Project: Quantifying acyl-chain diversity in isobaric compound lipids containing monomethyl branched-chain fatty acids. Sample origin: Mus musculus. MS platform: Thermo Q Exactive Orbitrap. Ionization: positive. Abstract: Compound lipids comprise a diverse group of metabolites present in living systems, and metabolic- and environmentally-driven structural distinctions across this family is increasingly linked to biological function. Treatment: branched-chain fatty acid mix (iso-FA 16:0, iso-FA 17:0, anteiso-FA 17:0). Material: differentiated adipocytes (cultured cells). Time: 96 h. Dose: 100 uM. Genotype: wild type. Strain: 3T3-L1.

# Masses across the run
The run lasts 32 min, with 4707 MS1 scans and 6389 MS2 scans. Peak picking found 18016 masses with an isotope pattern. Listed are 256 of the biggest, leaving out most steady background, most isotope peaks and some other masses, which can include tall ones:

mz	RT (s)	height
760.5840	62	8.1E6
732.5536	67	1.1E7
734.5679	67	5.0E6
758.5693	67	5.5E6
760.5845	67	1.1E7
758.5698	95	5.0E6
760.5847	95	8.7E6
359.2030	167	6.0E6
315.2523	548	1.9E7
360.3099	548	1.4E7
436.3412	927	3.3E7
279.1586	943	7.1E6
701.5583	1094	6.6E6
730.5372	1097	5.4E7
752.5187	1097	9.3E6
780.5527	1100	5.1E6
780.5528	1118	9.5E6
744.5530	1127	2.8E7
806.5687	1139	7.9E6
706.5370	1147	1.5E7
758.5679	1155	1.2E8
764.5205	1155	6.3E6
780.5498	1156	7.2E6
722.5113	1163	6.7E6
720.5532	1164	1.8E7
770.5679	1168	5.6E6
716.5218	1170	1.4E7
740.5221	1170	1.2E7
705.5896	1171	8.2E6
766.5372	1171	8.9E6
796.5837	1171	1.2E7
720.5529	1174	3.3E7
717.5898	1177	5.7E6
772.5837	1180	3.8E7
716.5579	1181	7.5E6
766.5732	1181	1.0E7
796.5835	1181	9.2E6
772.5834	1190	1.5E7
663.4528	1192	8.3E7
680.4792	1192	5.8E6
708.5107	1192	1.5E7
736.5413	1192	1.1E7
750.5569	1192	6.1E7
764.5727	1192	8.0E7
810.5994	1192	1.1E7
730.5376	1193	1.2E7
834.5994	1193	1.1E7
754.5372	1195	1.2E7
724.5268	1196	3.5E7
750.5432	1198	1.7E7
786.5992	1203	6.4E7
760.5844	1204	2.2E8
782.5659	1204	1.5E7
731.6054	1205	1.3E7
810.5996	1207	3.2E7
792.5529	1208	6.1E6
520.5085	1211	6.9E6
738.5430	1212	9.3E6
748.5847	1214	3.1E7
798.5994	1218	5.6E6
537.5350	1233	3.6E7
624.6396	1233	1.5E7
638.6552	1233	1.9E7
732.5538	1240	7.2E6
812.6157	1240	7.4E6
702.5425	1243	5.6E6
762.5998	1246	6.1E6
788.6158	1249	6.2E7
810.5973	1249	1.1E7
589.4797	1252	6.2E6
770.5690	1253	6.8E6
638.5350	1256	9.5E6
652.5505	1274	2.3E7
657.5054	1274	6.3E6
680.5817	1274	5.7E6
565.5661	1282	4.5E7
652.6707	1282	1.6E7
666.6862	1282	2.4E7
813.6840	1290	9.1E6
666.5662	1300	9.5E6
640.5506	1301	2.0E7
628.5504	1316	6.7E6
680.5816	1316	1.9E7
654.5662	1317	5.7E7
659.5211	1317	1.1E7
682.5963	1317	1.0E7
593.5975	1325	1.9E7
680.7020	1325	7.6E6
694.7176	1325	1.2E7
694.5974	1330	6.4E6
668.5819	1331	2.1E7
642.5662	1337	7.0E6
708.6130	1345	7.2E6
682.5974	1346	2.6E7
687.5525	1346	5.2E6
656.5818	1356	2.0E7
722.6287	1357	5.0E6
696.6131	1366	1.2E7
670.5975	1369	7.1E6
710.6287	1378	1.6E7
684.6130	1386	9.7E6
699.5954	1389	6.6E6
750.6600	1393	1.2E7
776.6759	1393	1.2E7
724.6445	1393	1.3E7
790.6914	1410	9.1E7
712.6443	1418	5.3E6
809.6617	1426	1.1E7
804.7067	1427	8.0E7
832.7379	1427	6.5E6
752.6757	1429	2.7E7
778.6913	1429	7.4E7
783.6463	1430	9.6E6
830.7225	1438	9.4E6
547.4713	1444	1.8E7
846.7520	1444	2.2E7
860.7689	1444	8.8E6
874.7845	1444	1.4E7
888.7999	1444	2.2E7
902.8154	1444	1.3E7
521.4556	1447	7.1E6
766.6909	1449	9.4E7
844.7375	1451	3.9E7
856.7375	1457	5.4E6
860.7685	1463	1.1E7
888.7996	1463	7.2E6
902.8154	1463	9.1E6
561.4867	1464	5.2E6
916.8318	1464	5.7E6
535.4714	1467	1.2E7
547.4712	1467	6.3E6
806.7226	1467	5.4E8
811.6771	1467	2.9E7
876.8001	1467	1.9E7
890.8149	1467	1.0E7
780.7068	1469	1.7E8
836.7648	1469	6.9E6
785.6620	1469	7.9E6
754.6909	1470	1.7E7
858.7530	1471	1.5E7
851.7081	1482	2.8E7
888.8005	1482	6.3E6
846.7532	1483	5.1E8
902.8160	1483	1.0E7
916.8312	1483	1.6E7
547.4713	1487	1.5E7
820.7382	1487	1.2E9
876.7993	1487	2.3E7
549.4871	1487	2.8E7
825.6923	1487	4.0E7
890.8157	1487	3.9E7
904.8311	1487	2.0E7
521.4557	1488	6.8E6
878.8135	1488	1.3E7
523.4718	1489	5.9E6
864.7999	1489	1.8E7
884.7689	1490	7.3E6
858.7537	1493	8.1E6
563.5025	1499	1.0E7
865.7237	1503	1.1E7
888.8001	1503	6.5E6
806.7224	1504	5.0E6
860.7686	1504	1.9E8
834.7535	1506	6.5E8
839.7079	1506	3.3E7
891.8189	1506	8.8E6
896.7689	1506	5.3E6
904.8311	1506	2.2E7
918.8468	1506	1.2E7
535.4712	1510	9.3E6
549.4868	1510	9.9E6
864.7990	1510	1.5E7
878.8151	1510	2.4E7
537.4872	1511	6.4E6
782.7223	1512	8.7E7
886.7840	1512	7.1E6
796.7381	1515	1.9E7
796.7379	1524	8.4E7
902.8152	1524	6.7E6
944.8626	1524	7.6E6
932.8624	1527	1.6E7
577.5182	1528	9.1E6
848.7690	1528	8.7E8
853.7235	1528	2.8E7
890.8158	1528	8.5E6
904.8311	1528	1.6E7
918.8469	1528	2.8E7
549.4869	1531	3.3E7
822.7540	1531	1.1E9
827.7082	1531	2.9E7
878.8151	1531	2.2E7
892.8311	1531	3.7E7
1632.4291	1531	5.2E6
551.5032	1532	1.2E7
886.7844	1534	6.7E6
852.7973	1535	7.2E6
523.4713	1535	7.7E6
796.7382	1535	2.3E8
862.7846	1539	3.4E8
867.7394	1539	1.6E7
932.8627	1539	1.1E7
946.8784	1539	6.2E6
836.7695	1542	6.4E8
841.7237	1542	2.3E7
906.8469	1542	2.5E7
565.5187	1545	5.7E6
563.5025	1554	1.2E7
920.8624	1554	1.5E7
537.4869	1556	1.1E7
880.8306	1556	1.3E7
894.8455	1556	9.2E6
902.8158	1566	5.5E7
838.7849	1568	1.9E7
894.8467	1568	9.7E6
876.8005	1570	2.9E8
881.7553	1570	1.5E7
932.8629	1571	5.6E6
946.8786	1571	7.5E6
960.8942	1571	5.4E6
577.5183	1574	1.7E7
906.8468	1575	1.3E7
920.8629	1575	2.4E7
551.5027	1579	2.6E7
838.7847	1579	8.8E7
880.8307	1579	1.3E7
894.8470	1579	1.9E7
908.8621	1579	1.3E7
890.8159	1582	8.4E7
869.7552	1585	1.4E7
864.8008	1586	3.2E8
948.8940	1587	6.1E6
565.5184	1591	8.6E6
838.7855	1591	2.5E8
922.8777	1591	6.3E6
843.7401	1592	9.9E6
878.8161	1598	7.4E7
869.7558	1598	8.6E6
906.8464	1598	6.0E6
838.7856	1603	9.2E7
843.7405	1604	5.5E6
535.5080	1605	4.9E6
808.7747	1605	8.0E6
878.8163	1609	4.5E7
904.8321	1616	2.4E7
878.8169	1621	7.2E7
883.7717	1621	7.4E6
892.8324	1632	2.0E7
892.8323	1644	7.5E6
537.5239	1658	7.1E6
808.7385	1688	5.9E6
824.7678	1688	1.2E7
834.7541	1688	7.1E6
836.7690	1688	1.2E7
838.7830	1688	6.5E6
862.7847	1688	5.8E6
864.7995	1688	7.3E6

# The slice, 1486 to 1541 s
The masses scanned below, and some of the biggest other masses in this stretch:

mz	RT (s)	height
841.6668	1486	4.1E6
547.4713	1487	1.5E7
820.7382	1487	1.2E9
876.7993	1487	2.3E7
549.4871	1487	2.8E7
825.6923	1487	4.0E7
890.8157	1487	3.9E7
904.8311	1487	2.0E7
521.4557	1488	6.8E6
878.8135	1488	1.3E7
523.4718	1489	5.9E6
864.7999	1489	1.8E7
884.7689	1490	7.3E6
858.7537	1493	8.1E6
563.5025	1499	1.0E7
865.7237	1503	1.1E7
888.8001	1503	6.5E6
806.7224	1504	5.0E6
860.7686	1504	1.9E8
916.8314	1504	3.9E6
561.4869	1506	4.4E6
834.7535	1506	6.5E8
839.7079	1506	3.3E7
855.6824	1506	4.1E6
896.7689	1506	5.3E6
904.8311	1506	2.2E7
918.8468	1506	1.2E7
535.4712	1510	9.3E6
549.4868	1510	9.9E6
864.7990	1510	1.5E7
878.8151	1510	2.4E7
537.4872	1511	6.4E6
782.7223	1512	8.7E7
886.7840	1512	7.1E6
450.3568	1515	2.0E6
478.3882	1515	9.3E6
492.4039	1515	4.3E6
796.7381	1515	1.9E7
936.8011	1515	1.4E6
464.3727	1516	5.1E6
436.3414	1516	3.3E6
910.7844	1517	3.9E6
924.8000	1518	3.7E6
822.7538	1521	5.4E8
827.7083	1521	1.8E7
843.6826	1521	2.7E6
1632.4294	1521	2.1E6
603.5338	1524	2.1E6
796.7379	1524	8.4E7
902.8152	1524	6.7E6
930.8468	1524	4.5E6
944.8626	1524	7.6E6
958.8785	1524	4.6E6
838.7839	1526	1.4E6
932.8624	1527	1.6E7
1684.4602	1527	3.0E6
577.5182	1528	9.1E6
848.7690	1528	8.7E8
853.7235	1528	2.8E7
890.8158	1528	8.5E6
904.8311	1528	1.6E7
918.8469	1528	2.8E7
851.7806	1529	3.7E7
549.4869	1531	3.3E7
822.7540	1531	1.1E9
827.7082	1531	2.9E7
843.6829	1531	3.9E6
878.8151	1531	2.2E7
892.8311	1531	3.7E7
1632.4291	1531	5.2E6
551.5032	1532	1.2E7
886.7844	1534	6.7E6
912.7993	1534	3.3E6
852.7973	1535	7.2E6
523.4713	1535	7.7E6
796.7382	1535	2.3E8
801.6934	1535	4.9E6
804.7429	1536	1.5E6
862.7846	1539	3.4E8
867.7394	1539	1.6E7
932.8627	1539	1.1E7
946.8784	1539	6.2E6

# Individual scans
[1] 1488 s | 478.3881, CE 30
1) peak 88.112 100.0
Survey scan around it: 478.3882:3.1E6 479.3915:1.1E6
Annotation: Ion formula probably C29H52NO4+. (p = 0.73).
Annotated peaks: 88.112 C5H14N+

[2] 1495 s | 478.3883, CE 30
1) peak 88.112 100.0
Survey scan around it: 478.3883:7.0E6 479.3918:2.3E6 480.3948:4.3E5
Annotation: Ion formula probably C29H52NO4+. (p = 0.89). Likely class: Steroids and steroid derivatives. This scan alone may not settle the call.
Annotated peaks: 88.112 C5H14N+

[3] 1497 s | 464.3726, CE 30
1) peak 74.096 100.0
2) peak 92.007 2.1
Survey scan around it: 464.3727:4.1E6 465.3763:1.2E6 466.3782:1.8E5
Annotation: Ion formula probably C28H50NO4+. (p = 0.78).
Annotated peaks: 74.096 C4H12N+

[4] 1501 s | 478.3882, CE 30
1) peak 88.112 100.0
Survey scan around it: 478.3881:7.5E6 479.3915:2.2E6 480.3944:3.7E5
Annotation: Ion formula probably C29H52NO4+. This scan alone may not settle the call. (p = 0.89).
Annotated peaks: 88.112 C5H14N+

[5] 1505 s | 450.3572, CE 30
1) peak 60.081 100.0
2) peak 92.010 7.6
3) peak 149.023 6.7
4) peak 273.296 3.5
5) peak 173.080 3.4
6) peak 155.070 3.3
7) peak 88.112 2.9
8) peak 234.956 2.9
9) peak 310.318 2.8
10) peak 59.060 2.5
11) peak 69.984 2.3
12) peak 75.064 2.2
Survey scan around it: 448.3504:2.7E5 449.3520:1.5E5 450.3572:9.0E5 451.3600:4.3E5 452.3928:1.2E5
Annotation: The ion is C27H48NO4+. This scan alone may not settle the call. (p = 0.95).
Annotated peaks: 60.081 C3H10N+; 149.023 C8H5O3+

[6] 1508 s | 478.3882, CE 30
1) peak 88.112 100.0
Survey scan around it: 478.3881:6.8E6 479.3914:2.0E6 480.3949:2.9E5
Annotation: Ion formula probably C29H52NO4+. This scan alone may not settle the call. (p = 0.89).
Annotated peaks: 88.112 C5H14N+

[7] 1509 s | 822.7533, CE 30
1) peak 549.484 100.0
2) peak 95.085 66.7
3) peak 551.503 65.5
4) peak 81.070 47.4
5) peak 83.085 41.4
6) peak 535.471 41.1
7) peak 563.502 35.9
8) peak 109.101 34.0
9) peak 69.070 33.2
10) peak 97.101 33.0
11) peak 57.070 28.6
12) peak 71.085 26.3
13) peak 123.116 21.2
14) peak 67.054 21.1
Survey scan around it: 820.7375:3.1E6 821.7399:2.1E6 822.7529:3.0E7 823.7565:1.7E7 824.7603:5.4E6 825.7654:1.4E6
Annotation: [M+NH4]+ of TG 48:1, C51H96O6 (rule-based lipid annotation). Only the total of carbons and double bonds is known.
Annotated peaks: 57.070 C4H9+; 67.054 C5H7+; 69.070 C5H9+; 71.085 C5H11+; 81.070 C6H9+; 83.085 C6H11+; 95.085 C7H11+; 97.101 C7H13+; 109.101 C8H13+; 123.116 C9H15+; 535.471 C34H63O4+; 551.503 C35H67O4+; 563.502 C36H67O4+

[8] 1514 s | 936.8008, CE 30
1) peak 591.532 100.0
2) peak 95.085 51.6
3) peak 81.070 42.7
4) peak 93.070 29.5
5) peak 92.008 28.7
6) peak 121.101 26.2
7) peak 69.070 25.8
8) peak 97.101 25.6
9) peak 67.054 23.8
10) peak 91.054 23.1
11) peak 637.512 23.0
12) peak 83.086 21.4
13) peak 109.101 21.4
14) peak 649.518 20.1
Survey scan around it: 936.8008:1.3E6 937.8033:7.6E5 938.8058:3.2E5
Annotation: Ion C60H106NO6+, likely [M+NH4]+ of C60H102O6; structure open. (p = 0.94). Likely class: Glycerolipids.
Annotated peaks: 67.054 C5H7+; 69.070 C5H9+; 81.070 C6H9+; 83.086 C6H11+; 91.054 C7H7+; 93.070 C7H9+; 95.085 C7H11+; 97.101 C7H13+; 109.101 C8H13+; 121.101 C9H13+; 591.532 C38H71O4+; 649.518 C43H69O4+

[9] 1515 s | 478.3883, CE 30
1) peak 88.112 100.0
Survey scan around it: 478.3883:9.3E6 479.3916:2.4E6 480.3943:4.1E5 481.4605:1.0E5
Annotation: Ion formula probably C29H52NO4+. This scan alone may not settle the call. (p = 0.88).
Annotated peaks: 88.112 C5H14N+

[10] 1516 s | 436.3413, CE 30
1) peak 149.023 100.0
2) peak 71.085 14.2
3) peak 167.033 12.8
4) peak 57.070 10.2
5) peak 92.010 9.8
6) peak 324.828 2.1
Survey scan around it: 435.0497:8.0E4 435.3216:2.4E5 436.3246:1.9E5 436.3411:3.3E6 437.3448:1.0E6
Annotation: Ion C26H46NO4+, likely [M+NH4]+ of C26H42O4; structure open. (p = 0.92). Likely class: Benzene and substituted derivatives.
Chance of each structure for C26H42O4 [M+NH4]+: Dinonyl phthalate, CCCCCCCCCOC(=O)c1ccccc1C(=O)OCCCCCCCCC 0.11; Octyl decyl phthalate, CCCCCCCCCCOC(=O)c1ccccc1C(=O)OCCCCCCCC 0.05; 1-O-heptyl 2-O-undecyl benzene-1,2-dicarboxylate, CCCCCCCCCCCOC(=O)c1ccccc1C(=O)OCCCCCCC 0.04; bis(2-ethylheptyl) benzene-1,2-dicarboxylate, CCCCCC(CC)COC(=O)c1ccccc1C(=O)OCC(CC)CCCCC 0.03; none of these 0.77
Annotated peaks: 57.070 C4H9+; 71.085 C5H11+; 149.023 C8H5O3+; 167.033 C8H7O4+

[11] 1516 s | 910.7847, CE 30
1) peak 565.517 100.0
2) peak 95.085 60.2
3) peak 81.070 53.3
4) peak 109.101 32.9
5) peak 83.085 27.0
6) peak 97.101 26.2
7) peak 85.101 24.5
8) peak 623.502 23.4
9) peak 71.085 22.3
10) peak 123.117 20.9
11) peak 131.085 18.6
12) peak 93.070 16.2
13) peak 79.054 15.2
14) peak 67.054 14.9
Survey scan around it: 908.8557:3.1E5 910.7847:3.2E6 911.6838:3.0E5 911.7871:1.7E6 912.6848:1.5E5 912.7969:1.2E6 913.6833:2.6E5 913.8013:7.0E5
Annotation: Lipid: TG 55:6 (C58H100O6, [M+NH4]+).
Annotated peaks: 67.054 C5H7+; 71.085 C5H11+; 79.054 C6H7+; 81.070 C6H9+; 83.085 C6H11+; 85.101 C6H13+; 93.070 C7H9+; 95.085 C7H11+; 97.101 C7H13+; 109.101 C8H13+; 123.117 C9H15+; 131.085 C10H11+; 565.517 C36H69O4+; 623.502 C41H67O4+

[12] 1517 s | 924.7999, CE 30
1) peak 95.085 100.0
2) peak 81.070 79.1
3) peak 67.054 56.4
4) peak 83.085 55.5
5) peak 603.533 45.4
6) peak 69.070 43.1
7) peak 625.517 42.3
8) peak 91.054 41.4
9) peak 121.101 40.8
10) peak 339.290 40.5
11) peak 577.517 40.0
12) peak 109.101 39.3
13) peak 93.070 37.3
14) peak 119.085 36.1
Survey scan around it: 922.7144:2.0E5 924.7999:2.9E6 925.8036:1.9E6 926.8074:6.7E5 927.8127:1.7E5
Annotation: [M+NH4]+ of TG 56:6, C59H102O6 (rule-based lipid annotation).
Annotated peaks: 67.054 C5H7+; 69.070 C5H9+; 81.070 C6H9+; 83.085 C6H11+; 91.054 C7H7+; 93.070 C7H9+; 95.085 C7H11+; 109.101 C8H13+; 119.085 C9H11+; 121.101 C9H13+; 577.517 C37H69O4+; 603.533 C39H71O4+; 625.517 C41H69O4+

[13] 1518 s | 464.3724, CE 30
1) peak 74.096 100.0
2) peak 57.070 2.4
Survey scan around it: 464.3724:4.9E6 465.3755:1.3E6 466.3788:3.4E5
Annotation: Ion formula probably C28H50NO4+. (p = 0.78).
Annotated peaks: 74.096 C4H12N+

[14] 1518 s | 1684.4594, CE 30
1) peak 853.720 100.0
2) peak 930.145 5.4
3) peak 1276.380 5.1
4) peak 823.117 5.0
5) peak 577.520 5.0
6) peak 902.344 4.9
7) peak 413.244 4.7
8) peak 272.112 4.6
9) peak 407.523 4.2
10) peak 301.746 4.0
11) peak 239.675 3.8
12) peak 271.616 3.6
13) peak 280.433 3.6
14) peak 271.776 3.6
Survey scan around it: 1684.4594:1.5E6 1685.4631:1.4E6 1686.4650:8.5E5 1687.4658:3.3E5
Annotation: Ion formula probably C106H196NaO12+. This ion alone may not settle the call. Some main peaks are unassigned, so the spectrum may be mixed.

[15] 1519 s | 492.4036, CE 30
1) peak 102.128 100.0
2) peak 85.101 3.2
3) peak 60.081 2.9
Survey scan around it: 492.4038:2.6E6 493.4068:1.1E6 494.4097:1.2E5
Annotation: Ion formula probably C30H54NO4+. (p = 0.81)

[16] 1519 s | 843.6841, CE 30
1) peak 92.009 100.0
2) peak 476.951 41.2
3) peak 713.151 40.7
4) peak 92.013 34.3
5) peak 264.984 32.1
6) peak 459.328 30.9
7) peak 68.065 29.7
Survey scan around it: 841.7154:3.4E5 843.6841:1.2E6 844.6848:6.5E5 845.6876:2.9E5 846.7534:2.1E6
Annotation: Elutes with scan 7, and together they fit one molecule, C51H96O6, as [M+NH4]+ there and [M+K]+ here. The ion is then C51H96KO6+.

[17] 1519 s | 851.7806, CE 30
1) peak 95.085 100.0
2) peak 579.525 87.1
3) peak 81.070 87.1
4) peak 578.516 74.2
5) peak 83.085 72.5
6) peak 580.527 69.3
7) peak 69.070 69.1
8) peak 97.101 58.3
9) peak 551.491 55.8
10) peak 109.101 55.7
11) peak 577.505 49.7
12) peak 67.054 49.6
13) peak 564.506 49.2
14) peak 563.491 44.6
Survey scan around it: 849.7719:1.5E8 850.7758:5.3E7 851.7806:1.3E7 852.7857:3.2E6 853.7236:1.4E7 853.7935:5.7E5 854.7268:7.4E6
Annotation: The ion is C52H103N2O6+. This ion alone may not settle the call. (p = 0.98).
Annotated peaks: 67.054 C5H7+; 69.070 C5H9+; 81.070 C6H9+; 83.085 C6H11+; 95.085 C7H11+; 97.101 C7H13+; 109.101 C8H13+; 563.491 C35H65NO4+•; 577.505 C36H67NO4+•; 580.527 C36H70NO4+

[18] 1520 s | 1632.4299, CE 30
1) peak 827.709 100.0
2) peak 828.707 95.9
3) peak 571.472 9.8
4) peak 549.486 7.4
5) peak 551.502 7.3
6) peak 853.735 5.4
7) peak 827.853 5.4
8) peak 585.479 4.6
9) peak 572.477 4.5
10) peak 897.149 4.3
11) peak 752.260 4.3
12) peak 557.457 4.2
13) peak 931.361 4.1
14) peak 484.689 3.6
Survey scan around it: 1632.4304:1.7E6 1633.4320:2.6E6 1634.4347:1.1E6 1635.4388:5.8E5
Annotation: Appears at about the same time as scan 7, and the two masses fit one molecule, C51H96O6, as [M+NH4]+ there and [2M+Na]+ here. So this ion is probably C102H192NaO12+.

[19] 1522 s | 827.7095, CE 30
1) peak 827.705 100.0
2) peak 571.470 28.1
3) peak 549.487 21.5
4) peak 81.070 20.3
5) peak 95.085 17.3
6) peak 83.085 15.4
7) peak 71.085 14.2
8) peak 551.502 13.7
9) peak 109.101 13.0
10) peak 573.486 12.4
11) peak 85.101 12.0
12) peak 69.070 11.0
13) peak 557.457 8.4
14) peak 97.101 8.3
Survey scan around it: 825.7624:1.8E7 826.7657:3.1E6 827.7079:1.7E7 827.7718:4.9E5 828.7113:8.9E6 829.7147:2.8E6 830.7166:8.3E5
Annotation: This mass peaks at the same time as that of scan 7, and together they fit one molecule, C51H96O6, as [M+NH4]+ there and [M+Na]+ here. So this ion is probably C51H96NaO6+.
Annotated peaks: 69.070 C5H9+; 71.085 C5H11+; 81.070 C6H9+; 83.085 C6H11+; 85.101 C6H13+; 95.085 C7H11+; 97.101 C7H13+; 109.101 C8H13+; 549.487 C35H65O4+; 551.502 C35H67O4+; 571.470 C35H64NaO4+; 827.705 C51H96NaO6+ precursor

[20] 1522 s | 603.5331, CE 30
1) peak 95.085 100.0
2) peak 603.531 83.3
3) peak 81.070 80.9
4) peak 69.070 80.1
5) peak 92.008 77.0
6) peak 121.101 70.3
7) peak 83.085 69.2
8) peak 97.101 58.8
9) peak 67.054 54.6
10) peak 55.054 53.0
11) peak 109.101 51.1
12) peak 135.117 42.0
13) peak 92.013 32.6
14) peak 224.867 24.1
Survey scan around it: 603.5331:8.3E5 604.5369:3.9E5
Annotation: Ion C39H71O4+, likely [M+H-H2O]+ of C39H72O5; structure open. (p = 0.88).
Annotated peaks: 55.054 C4H7+; 67.054 C5H7+; 69.070 C5H9+; 81.070 C6H9+; 83.085 C6H11+; 95.085 C7H11+; 97.101 C7H13+; 109.101 C8H13+; 121.101 C9H13+; 135.117 C10H15+; 603.531 C39H71O4+ precursor

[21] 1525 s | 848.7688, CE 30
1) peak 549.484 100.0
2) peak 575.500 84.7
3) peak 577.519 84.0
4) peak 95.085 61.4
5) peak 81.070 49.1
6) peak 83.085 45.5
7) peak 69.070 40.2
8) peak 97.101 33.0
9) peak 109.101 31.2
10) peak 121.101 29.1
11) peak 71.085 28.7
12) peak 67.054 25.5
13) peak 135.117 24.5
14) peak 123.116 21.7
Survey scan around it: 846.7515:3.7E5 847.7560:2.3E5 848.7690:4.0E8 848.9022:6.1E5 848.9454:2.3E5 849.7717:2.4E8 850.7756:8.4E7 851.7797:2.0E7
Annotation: [M+NH4]+ of TG 50:2, C53H98O6 (rule-based lipid annotation). Only the total of carbons and double bonds is known.
Annotated peaks: 67.054 C5H7+; 69.070 C5H9+; 71.085 C5H11+; 81.070 C6H9+; 83.085 C6H11+; 95.085 C7H11+; 97.101 C7H13+; 109.101 C8H13+; 121.101 C9H13+; 123.116 C9H15+; 135.117 C10H15+; 577.519 C37H69O4+

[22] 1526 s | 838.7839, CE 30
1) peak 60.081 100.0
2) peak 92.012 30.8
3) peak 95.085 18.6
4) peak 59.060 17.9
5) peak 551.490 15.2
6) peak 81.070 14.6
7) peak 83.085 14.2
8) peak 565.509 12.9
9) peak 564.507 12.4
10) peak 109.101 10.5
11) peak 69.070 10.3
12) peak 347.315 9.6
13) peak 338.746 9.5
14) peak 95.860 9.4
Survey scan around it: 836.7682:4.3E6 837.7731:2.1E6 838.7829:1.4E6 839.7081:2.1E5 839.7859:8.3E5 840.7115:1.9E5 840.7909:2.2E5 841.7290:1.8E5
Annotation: The ion is C52H104NO6+. (p = 0.96).
Annotated peaks: 69.070 C5H9+; 81.070 C6H9+; 83.085 C6H11+; 95.085 C7H11+; 109.101 C8H13+; 347.315 C20H43O4+

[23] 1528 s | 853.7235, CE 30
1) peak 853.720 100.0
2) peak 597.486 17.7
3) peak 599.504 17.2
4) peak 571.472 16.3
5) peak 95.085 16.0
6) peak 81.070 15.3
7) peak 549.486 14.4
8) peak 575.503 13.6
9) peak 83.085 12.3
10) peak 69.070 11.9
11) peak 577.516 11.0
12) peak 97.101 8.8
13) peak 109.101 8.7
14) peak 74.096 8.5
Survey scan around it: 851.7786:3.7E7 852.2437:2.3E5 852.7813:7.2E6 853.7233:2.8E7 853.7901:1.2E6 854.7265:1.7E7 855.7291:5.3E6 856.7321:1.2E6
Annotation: Comes out with scan 21, and together they fit one molecule, C53H98O6, as [M+NH4]+ there and [M+Na]+ here. That would make the ion C53H98NaO6+.
Annotated peaks: 69.070 C5H9+; 81.070 C6H9+; 83.085 C6H11+; 95.085 C7H11+; 97.101 C7H13+; 109.101 C8H13+; 571.472 C37H63O4+; 575.503 C37H67O4+; 577.516 C35H70NaO4+; 597.486 C37H66NaO4+; 853.720 C53H98NaO6+ precursor

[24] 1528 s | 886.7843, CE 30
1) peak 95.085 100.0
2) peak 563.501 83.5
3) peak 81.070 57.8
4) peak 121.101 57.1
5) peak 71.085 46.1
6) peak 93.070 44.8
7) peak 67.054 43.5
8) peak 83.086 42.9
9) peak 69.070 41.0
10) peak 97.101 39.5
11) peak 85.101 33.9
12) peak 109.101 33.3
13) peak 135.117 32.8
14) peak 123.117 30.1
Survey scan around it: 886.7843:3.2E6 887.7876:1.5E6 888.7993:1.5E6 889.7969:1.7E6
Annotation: The ion is C56H104NO6+. (p = 0.99). Likely class: Glycerolipids.
Annotated peaks: 67.054 C5H7+; 69.070 C5H9+; 71.085 C5H11+; 81.070 C6H9+; 83.086 C6H11+; 85.101 C6H13+; 93.070 C7H9+; 95.085 C7H11+; 97.101 C7H13+; 109.101 C8H13+; 121.101 C9H13+; 123.117 C9H15+; 135.117 C10H15+; 563.501 C36H67O4+

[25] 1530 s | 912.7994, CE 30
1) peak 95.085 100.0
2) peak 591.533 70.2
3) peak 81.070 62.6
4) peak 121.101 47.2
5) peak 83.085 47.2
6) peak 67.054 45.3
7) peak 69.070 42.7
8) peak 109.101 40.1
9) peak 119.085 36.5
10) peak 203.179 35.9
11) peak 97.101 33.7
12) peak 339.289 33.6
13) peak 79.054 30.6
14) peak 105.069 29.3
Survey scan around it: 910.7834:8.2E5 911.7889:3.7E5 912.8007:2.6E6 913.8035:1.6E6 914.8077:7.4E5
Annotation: Ion C58H106NO6+, likely [M+NH4]+ of C58H102O6; structure open. (p = 0.98).
Annotated peaks: 67.054 C5H7+; 69.070 C5H9+; 79.054 C6H7+; 81.070 C6H9+; 83.085 C6H11+; 95.085 C7H11+; 97.101 C7H13+; 105.069 C8H9+; 109.101 C8H13+; 119.085 C9H11+; 121.101 C9H13+; 203.179 C15H23+; 339.289 C21H39O3+; 591.533 C38H71O4+

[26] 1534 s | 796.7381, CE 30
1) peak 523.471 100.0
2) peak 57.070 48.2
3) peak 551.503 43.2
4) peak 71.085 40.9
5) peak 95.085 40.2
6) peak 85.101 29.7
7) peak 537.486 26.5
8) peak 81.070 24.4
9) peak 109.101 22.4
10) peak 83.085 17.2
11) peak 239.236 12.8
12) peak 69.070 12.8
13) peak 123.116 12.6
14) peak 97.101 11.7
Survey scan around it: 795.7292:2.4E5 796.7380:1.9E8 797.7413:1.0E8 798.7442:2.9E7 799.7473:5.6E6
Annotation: Lipid: TG 46:0 (C49H94O6, [M+NH4]+).
Annotated peaks: 57.070 C4H9+; 69.070 C5H9+; 71.085 C5H11+; 81.070 C6H9+; 83.085 C6H11+; 85.101 C6H13+; 95.085 C7H11+; 97.101 C7H13+; 109.101 C8H13+; 123.116 C9H15+; 239.236 C16H31O+; 523.471 C33H63O4+; 537.486 C34H65O4+; 551.503 C35H67O4+

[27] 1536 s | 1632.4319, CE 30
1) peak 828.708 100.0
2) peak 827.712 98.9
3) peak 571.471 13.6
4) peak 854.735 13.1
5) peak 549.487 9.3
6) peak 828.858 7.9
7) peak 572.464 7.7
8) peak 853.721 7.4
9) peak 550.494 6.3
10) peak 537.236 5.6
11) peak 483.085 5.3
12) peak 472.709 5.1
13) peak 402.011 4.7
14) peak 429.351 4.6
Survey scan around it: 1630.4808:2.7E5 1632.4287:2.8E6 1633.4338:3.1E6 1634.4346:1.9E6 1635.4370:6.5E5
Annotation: The ion is C102H192NaO12+. This ion alone may not settle the call. Some main peaks are unassigned, so the spectrum may be mixed.

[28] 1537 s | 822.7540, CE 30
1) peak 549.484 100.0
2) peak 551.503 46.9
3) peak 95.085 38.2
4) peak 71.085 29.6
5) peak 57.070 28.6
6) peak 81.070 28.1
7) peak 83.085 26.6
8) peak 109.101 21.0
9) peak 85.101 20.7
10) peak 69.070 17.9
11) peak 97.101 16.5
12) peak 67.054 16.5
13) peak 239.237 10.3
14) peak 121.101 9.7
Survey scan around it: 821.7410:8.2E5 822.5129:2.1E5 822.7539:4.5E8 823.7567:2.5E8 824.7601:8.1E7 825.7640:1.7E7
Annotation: [M+NH4]+ of TG 48:1, C51H96O6 (rule-based lipid annotation). Only the total of carbons and double bonds is known.
Annotated peaks: 57.070 C4H9+; 67.054 C5H7+; 69.070 C5H9+; 71.085 C5H11+; 81.070 C6H9+; 83.085 C6H11+; 85.101 C6H13+; 95.085 C7H11+; 97.101 C7H13+; 109.101 C8H13+; 121.101 C9H13+; 239.237 C16H31O+; 551.503 C35H67O4+

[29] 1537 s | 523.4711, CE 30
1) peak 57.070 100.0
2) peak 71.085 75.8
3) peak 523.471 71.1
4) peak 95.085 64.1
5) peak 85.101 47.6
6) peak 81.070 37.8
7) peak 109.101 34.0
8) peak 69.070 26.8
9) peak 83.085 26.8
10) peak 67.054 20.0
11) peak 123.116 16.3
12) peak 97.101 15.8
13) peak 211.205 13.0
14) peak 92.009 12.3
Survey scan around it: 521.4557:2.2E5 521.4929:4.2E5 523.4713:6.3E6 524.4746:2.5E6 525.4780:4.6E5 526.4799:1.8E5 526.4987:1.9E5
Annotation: Appears at about the same time as scan 26, whose fragments include this mass, so it may be a piece formed before the scan. From this scan alone: The ion is C33H63O4+. (p = 1.00).
Annotated peaks: 57.070 C4H9+; 67.054 C5H7+; 69.070 C5H9+; 71.085 C5H11+; 81.070 C6H9+; 83.085 C6H11+; 85.101 C6H13+; 95.085 C7H11+; 97.101 C7H13+; 109.101 C8H13+; 123.116 C9H15+; 211.205 C14H27O+; 523.471 C33H63O4+ precursor

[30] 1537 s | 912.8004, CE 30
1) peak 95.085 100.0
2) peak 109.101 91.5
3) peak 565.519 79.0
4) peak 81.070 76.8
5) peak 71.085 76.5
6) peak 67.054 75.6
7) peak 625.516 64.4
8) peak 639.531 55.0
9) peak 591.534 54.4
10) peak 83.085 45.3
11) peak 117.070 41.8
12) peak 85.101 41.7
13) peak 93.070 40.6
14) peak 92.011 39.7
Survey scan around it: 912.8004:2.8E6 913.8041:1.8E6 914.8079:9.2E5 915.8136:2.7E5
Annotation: Ion C58H106NO6+, likely [M+NH4]+ of C58H102O6; structure open. (p = 0.94).
Annotated peaks: 67.054 C5H7+; 71.085 C5H11+; 81.070 C6H9+; 83.085 C6H11+; 85.101 C6H13+; 93.070 C7H9+; 95.085 C7H11+; 109.101 C8H13+; 117.070 C9H9+; 565.519 C36H69O4+; 591.534 C38H71O4+; 625.516 C41H69O4+

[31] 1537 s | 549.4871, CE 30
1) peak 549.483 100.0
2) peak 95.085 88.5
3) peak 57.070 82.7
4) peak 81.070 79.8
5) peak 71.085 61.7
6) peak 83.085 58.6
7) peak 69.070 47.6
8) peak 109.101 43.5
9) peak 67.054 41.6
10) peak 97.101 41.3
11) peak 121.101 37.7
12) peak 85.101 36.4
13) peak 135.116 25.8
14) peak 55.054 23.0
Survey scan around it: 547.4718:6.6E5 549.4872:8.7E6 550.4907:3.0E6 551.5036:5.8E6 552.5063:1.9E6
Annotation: Formula only (level 4): ion C35H65O4+; adduct uncertain.
Annotated peaks: 55.054 C4H7+; 57.070 C4H9+; 67.054 C5H7+; 69.070 C5H9+; 71.085 C5H11+; 81.070 C6H9+; 83.085 C6H11+; 85.101 C6H13+; 95.085 C7H11+; 97.101 C7H13+; 109.101 C8H13+; 121.101 C9H13+; 135.116 C10H15+; 549.483 C35H65O4+ precursor

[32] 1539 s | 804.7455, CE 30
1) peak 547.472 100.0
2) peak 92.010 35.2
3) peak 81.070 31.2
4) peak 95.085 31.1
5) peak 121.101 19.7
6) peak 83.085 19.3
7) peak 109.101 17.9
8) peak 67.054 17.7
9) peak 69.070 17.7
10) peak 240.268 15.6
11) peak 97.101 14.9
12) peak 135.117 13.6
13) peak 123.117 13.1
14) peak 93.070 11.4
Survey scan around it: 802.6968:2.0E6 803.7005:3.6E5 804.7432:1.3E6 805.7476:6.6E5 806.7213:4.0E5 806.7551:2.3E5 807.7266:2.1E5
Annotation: Ion formula probably C51H98NO5+.
Annotated peaks: 67.054 C5H7+; 69.070 C5H9+; 81.070 C6H9+; 83.085 C6H11+; 93.070 C7H9+; 95.085 C7H11+; 97.101 C7H13+; 109.101 C8H13+; 121.101 C9H13+; 123.117 C9H15+; 135.117 C10H15+; 240.268 C16H34N+; 547.472 C35H63O4+

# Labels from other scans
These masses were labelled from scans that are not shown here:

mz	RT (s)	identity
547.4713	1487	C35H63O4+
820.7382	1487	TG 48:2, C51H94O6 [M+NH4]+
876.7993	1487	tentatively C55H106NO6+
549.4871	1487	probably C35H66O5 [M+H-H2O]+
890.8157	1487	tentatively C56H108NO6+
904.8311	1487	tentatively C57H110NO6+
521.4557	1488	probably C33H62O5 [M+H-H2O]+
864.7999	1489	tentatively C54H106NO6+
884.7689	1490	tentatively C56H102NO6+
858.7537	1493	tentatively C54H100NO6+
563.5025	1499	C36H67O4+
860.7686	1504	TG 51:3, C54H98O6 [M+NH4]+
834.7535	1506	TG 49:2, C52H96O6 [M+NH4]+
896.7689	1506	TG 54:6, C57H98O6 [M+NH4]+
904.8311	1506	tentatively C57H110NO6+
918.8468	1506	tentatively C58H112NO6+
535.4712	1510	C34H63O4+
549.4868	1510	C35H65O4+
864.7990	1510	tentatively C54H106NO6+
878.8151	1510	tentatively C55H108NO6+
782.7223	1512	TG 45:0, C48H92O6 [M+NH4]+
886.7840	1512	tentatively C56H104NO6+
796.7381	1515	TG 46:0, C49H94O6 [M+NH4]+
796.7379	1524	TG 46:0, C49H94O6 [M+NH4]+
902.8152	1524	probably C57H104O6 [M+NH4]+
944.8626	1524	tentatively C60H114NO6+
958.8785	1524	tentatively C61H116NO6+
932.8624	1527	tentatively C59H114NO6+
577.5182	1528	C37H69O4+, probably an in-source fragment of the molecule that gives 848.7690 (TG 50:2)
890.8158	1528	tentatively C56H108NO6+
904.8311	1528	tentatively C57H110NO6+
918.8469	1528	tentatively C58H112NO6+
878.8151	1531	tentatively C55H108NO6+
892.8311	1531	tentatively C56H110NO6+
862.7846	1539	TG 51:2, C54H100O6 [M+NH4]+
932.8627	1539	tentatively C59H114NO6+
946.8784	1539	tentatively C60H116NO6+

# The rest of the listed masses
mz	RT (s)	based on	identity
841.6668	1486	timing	probably [M+K]+ of the molecule that gives 820.7382 (TG 48:2)
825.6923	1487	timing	probably [M+Na]+ of the molecule that gives 820.7382 (TG 48:2)
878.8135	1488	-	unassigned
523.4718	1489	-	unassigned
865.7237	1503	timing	probably [M+Na]+ of the molecule that gives 860.7686 (TG 51:3)
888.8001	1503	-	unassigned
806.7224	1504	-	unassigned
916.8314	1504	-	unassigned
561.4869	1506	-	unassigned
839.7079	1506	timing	probably [M+Na]+ of the molecule that gives 834.7535 (TG 49:2)
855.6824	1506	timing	probably [M+K]+ of the molecule that gives 834.7535 (TG 49:2)
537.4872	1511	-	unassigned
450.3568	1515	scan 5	probably C27H48NO4+
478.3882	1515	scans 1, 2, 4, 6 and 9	tentatively C29H52NO4+
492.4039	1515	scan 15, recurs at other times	tentatively C30H54NO4+ (perhaps background, or a peak's tail)
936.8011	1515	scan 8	probably C60H102O6 [M+NH4]+
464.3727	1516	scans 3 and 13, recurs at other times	tentatively C28H50NO4+ (perhaps background, or a peak's tail)
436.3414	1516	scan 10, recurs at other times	probably C26H42O4 [M+NH4]+ (perhaps background, or a peak's tail)
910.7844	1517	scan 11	TG 55:6, C58H100O6 [M+NH4]+
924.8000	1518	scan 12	TG 56:6, C59H102O6 [M+NH4]+
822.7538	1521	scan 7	TG 48:1, C51H96O6 [M+NH4]+
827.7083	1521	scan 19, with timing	probably [M+Na]+ of the molecule that gives 822.7538 (TG 48:1)
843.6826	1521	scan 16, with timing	probably [M+K]+ of the molecule that gives 822.7538 (TG 48:1)
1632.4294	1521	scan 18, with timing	probably [2M+Na]+ of the molecule that gives 822.7538 (TG 48:1)
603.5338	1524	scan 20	probably C39H72O5 [M+H-H2O]+
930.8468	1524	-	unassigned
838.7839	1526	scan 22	C52H104NO6+
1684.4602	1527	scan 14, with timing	probably [2M+Na]+ of the molecule that gives 848.7690 (TG 50:2)
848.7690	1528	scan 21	TG 50:2, C53H98O6 [M+NH4]+
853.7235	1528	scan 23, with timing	probably [M+Na]+ of the molecule that gives 848.7690 (TG 50:2)
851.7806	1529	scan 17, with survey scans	probably an isotope peak of 848.7690, and not the ion that its scan alone suggests
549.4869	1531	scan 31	C35H65O4+
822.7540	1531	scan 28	TG 48:1, C51H96O6 [M+NH4]+
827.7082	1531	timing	probably [M+Na]+ of the molecule that gives 822.7540 (TG 48:1)
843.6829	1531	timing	probably [M+K]+ of the molecule that gives 822.7540 (TG 48:1)
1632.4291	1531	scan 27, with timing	probably [2M+Na]+ of the molecule that gives 822.7540 (TG 48:1)
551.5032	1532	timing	probably an in-source fragment of the molecule that gives 822.7540 (TG 48:1)
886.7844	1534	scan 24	C56H104NO6+
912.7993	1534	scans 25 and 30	probably C58H102O6 [M+NH4]+
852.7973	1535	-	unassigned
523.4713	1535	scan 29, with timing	C33H63O4+, probably an in-source fragment of the molecule that gives 796.7382 (TG 46:0)
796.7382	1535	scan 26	TG 46:0, C49H94O6 [M+NH4]+
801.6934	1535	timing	probably [M+Na]+ of the molecule that gives 796.7382 (TG 46:0)
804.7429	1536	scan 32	tentatively C51H98NO5+
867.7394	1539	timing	probably [M+Na]+ of the molecule that gives 862.7846 (TG 51:2)

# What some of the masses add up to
- At 1487 s, 3 masses probably come from one molecule, TG 48:2 (C51H94O6): 820.7382 [M+NH4]+, 825.6923 [M+Na]+ and 841.6668 [M+K]+.
- At 1504 s, 2 masses probably come from one molecule, TG 51:3 (C54H98O6): 860.7686 [M+NH4]+ and 865.7237 [M+Na]+.
- At 1506 s, 3 masses probably come from one molecule, TG 49:2 (C52H96O6): 834.7535 [M+NH4]+, 839.7079 [M+Na]+ and 855.6824 [M+K]+.
- At 1521 s, 4 masses probably come from one molecule, TG 48:1 (C51H96O6): 822.7538 [M+NH4]+, 827.7083 [M+Na]+, 843.6826 [M+K]+ and 1632.4294 [2M+Na]+.
- At 1528 s, 4 masses probably come from one molecule, TG 50:2 (C53H98O6): 848.7690 [M+NH4]+, 853.7235 [M+Na]+, 1684.4602 [2M+Na]+ and 577.5182 fragment.
- At 1531 s, 5 masses probably come from one molecule, TG 48:1 (C51H96O6): 822.7540 [M+NH4]+, 827.7082 [M+Na]+, 843.6829 [M+K]+, 1632.4291 [2M+Na]+ and 551.5032 fragment.
- At 1535 s, 3 masses probably come from one molecule, TG 46:0 (C49H94O6): 796.7382 [M+NH4]+, 801.6934 [M+Na]+ and 523.4713 fragment.
- At 1539 s, 2 masses probably come from one molecule, TG 51:2 (C54H100O6): 862.7846 [M+NH4]+ and 867.7394 [M+Na]+.